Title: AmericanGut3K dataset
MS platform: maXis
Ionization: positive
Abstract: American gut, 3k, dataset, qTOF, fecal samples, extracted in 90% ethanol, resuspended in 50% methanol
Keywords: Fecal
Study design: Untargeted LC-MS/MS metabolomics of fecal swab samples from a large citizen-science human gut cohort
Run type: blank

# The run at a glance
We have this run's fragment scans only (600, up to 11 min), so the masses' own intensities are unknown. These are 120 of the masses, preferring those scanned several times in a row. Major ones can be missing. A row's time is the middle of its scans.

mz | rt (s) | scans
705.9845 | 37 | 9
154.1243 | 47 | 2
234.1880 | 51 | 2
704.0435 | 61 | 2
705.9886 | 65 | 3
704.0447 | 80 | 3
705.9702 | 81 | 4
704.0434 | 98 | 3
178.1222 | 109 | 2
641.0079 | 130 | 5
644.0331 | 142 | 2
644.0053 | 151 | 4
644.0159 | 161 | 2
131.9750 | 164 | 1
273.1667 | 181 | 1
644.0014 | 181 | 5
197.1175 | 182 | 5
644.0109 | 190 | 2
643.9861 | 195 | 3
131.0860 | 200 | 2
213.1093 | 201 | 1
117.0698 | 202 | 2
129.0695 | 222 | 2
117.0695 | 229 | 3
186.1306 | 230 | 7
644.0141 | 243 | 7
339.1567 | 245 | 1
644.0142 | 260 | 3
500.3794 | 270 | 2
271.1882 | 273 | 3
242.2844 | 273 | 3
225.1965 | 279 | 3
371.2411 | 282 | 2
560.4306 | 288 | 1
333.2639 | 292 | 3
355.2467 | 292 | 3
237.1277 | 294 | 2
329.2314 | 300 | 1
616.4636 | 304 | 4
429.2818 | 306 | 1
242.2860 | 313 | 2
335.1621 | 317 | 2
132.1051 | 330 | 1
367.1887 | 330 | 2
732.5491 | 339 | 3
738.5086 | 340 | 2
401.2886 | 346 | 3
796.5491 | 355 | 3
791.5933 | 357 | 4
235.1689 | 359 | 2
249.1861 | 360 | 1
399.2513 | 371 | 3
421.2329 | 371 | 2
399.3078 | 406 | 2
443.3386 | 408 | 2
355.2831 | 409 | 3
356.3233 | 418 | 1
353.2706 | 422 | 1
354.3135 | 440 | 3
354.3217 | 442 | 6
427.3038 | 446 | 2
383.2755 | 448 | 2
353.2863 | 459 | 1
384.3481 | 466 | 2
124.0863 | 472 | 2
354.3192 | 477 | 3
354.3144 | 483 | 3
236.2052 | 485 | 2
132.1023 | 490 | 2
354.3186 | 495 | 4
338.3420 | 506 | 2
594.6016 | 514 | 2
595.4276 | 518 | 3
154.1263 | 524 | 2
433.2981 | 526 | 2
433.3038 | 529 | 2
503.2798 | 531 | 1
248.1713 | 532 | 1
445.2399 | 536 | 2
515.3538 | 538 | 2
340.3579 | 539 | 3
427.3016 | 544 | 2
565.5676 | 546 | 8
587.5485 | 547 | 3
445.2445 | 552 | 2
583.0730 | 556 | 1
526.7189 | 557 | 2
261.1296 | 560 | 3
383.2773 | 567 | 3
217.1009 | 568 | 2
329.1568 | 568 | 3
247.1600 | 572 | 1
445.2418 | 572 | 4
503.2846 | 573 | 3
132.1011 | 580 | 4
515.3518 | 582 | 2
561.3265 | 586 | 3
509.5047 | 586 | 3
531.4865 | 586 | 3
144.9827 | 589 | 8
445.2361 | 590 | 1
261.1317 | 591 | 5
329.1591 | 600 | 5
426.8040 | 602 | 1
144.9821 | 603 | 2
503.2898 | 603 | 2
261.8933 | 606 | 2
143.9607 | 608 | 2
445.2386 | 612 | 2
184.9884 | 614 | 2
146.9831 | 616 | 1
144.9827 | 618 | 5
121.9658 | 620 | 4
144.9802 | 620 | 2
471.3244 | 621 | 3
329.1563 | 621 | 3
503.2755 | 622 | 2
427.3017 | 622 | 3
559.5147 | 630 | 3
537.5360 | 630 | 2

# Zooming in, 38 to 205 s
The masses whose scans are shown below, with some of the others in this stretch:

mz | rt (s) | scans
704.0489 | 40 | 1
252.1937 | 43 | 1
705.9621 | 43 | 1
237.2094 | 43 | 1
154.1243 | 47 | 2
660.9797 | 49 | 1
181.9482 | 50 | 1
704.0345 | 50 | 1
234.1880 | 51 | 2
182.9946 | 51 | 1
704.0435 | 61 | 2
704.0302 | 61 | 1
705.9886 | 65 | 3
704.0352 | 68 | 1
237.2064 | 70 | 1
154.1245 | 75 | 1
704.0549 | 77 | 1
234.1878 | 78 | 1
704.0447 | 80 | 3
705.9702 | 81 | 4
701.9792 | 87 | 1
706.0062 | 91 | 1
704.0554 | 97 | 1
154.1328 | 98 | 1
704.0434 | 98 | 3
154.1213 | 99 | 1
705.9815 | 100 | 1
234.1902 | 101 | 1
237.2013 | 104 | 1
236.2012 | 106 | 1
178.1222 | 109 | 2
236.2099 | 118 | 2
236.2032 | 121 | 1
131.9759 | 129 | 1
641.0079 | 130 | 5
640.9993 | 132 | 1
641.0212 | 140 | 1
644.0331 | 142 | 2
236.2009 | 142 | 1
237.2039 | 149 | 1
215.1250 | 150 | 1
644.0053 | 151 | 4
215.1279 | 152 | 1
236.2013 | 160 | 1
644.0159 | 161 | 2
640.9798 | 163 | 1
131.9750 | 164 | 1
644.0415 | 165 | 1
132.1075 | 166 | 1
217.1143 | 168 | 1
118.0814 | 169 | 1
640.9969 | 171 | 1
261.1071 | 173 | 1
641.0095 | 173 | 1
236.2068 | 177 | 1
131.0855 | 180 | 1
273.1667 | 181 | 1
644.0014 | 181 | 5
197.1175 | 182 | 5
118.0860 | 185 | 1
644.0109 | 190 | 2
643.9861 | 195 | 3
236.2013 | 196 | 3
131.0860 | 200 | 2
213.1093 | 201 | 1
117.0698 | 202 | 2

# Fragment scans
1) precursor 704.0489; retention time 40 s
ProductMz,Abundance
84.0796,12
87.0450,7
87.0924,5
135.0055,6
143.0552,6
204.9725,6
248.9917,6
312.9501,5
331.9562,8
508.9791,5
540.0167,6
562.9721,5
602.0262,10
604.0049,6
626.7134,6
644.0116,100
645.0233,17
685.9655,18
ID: Best formula C18H20F3N3O23 as [M+H]+; not identified further.
Peak assignments: 644.0116 C15H16F2N3O23+ (loss of C3H5F); 135.0055 C5H2F3O+; 87.0924 C4H11N2+; 84.0796 C5H10N+

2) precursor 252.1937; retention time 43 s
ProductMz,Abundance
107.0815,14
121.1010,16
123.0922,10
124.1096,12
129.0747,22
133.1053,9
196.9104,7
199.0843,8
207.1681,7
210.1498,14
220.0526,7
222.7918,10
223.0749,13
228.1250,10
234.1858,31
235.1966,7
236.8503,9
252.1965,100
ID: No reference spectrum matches. No confident formula. By mass alone: 121.1010 C9H13+.

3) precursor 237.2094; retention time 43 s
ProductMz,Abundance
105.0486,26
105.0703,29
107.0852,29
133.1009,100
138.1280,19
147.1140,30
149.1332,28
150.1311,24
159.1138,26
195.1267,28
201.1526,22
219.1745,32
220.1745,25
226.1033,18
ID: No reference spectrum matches. No confident formula. By mass alone: 138.1280 C9H16N+.

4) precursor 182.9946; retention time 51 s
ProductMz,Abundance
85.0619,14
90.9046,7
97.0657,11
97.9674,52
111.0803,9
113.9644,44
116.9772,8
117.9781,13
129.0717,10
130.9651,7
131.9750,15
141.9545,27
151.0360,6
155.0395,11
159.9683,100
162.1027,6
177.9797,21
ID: Reads as inorganic or metal-containing ion.

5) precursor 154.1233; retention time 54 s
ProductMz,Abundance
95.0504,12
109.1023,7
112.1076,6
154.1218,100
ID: Ion formula probably C9H16NO+. A better scan would help confirm this.

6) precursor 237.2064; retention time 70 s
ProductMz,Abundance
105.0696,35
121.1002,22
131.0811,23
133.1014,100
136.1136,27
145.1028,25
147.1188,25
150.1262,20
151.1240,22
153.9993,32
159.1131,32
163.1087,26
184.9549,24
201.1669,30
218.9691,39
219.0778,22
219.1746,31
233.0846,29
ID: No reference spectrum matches. No confident formula.

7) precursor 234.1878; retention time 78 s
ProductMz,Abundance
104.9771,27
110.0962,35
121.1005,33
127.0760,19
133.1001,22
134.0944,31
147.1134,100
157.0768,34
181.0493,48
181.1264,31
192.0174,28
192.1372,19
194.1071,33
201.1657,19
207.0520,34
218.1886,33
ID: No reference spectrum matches. No confident formula.

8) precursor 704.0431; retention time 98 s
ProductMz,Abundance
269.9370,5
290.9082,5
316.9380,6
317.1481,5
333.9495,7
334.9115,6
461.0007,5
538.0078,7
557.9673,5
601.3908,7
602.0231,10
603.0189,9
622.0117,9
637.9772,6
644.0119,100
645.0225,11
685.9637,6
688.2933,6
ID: Best formula C19H21ClF3N3O20 as [M+H]+; not identified further.
Peak assignments: 645.0225 C17H20ClF2N2O20+ (loss of C2H2FN); 644.0119 C18H18ClF3NO19+ (loss of CH4N2O); 637.9772 C17H12ClF3N3O18+

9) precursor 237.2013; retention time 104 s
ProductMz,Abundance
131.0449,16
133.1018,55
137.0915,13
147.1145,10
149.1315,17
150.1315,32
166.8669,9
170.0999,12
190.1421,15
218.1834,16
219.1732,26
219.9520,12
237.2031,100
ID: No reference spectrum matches. No confident formula.

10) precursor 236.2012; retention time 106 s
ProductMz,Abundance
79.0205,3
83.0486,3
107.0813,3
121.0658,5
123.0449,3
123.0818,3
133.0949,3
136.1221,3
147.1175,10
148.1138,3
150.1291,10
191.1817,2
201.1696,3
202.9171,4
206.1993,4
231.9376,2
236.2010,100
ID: Ion formula probably C15H26NO+.

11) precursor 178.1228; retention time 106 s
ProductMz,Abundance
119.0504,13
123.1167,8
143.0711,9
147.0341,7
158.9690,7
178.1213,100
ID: Ion formula C11H16NO+; adduct and structure open. A better scan would help confirm this.

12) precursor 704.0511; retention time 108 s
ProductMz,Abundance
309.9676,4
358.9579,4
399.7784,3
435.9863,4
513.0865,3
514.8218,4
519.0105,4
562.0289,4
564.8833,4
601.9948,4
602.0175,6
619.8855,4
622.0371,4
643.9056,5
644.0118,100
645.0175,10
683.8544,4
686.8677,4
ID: Level 4: C18H20F3N3O23 | [M+H]+.
Peak assignments: 644.0118 C15H16F2N3O23+ (loss of C3H5F)

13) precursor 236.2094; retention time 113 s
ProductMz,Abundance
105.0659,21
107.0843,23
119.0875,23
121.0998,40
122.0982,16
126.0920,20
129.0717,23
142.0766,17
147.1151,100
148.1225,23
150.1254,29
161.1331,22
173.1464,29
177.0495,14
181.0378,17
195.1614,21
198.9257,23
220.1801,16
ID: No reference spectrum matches. No confident formula.

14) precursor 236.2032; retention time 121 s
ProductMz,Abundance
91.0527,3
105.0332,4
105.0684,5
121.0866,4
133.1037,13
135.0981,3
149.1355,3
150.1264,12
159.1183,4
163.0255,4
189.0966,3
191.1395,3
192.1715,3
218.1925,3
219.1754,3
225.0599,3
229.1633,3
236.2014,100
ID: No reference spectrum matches. No confident formula. Neutral losses: NH3 to 219.1754, H2O to 218.1925.

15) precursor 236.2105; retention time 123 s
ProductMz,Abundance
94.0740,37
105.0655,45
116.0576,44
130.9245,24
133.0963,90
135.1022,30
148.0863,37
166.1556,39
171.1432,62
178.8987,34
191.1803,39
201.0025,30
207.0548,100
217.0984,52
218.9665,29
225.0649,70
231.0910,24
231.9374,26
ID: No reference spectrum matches. No confident formula.

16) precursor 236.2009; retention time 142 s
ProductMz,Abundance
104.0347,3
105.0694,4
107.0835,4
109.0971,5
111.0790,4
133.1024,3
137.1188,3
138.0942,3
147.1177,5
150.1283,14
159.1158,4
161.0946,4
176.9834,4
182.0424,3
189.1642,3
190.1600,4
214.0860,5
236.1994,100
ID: Ion formula probably C15H26NO+.

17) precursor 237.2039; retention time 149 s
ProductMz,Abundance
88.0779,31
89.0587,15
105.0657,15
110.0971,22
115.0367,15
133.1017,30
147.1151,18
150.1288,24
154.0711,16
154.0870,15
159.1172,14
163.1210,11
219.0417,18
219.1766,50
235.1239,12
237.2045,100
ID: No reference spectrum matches. No confident formula.

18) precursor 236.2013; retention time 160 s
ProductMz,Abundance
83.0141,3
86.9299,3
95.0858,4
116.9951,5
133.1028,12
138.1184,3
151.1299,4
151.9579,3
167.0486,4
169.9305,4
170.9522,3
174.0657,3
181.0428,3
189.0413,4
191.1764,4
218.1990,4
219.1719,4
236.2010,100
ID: Ion formula probably C15H26NO+. A better scan would help confirm this.

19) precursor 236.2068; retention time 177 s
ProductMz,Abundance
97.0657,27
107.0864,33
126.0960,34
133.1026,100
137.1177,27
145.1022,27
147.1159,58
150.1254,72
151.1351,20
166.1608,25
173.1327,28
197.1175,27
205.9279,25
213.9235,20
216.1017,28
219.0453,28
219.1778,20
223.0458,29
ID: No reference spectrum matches. No confident formula.

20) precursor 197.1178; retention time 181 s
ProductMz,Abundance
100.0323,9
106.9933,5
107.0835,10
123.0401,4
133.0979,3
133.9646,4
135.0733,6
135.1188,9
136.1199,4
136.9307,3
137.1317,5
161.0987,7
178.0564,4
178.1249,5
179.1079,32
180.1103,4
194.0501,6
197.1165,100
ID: Ion formula C11H17O3+; adduct and structure open.

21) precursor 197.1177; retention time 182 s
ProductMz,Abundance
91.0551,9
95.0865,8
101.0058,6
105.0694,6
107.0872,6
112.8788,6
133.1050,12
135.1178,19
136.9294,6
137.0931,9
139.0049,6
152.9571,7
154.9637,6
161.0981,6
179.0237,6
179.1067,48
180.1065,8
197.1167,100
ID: Ion C11H17O3+, likely [M+H]+ of C11H16O3; structure open.

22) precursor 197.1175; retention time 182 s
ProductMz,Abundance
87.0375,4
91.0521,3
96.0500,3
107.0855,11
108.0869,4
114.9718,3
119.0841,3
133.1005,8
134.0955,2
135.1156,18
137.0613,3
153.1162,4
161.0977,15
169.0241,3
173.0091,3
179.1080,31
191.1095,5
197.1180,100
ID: Ion formula C11H17O3+; adduct and structure open. A better scan would help confirm this.

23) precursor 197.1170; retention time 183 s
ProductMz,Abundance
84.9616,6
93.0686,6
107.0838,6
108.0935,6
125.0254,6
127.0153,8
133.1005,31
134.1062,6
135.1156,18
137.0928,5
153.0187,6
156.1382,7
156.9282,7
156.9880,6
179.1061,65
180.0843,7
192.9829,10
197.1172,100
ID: [M+H]+ of C11H16O3; best candidate, uncertain: Loliolide, CC1(C)CC(O)CC2(C)OC(=O)C=C12.
Peak assignments: 197.1172 C11H17O3+ (precursor); 179.1061 C11H15O2+ (loss of H2O); 135.1156 C10H15+ (loss of CH2O3); 133.1005 C10H13+ (loss of CH2O2 + H2O); 93.0686 C7H9+ (loss of C4H8O3)
Ranked candidates for C11H16O3 [M+H]+: 0.57 Loliolide, CC1(C)CC(O)CC2(C)OC(=O)C=C12; 0.43 none of these

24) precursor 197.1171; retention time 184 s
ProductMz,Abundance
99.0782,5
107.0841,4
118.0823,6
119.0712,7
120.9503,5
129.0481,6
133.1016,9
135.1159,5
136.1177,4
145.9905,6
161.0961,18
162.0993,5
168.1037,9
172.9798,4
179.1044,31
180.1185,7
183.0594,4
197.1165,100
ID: Ion formula C11H17O3+; adduct and structure open.

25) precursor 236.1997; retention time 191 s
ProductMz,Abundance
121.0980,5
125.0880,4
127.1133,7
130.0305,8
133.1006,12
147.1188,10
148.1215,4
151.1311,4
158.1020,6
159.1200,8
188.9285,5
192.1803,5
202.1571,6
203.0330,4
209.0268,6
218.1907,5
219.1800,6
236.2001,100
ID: Ion formula probably C15H26NO+. A better scan would help confirm this.

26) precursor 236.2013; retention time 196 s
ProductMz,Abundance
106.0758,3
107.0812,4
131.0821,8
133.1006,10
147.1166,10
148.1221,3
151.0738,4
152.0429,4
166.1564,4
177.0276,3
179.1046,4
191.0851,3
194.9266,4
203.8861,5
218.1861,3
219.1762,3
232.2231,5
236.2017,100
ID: Ion formula C15H26NO+; adduct and structure open.

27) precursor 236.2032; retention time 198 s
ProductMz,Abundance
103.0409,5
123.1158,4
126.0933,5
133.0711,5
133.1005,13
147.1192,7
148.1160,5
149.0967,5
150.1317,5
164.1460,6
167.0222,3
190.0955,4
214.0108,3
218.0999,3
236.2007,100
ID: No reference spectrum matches. No confident formula. By mass alone: 149.0967 C10H13O+.

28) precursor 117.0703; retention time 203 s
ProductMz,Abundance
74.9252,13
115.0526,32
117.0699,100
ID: Ion formula probably C9H9+. A better scan would help confirm this.

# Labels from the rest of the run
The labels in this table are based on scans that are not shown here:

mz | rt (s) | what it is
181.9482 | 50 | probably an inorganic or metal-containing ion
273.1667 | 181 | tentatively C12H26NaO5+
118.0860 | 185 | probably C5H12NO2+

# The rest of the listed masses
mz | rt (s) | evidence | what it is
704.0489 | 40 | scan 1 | probably C18H20F3N3O23 [M+H]+
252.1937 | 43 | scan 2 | unlabelled
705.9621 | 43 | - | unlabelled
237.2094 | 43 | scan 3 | unlabelled
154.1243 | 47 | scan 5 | tentatively C9H16NO+
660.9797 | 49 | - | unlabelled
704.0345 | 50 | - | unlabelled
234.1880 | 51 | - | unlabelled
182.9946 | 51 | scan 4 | probably an inorganic or metal-containing ion
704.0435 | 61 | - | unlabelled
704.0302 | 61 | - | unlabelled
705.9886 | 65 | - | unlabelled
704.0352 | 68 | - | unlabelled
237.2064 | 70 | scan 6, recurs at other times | unlabelled (perhaps background, or a peak's tail)
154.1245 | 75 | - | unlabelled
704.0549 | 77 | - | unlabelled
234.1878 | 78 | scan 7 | unlabelled
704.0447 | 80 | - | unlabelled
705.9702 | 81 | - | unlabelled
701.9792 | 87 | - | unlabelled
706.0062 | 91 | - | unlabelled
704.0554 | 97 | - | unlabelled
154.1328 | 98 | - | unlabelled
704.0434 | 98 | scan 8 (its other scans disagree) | probably C19H21ClF3N3O20 [M+H]+
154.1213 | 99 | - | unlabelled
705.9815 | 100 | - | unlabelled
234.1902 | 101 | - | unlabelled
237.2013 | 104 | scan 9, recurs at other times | unlabelled (perhaps background, or a peak's tail)
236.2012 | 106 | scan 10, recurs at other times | tentatively C15H26NO+ (perhaps background, or a peak's tail)
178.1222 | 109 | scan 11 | probably C11H16NO+
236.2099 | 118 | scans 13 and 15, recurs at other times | unlabelled (perhaps background, or a peak's tail)
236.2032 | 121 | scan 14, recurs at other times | unlabelled (perhaps background, or a peak's tail)
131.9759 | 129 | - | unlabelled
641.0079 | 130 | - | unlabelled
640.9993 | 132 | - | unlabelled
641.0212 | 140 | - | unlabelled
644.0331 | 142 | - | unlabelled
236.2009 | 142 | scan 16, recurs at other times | tentatively C15H26NO+ (perhaps background, or a peak's tail)
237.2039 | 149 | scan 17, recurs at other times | unlabelled (perhaps background, or a peak's tail)
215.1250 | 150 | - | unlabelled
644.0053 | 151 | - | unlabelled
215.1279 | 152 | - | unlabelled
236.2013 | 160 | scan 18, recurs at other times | tentatively C15H26NO+ (perhaps background, or a peak's tail)
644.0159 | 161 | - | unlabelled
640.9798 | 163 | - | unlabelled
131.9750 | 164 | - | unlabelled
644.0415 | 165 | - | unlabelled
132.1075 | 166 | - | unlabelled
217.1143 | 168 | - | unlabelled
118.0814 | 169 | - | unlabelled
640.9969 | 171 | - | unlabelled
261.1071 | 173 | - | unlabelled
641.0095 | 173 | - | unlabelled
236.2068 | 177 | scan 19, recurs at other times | unlabelled (perhaps background, or a peak's tail)
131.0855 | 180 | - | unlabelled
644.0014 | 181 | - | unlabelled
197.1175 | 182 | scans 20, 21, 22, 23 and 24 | tentatively Loliolide, C11H16O3 [M+H]+
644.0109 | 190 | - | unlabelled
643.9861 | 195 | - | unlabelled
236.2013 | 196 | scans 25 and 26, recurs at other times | tentatively C15H26NO+ (perhaps background, or a peak's tail)
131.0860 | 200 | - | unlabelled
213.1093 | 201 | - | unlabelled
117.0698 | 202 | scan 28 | tentatively C9H9+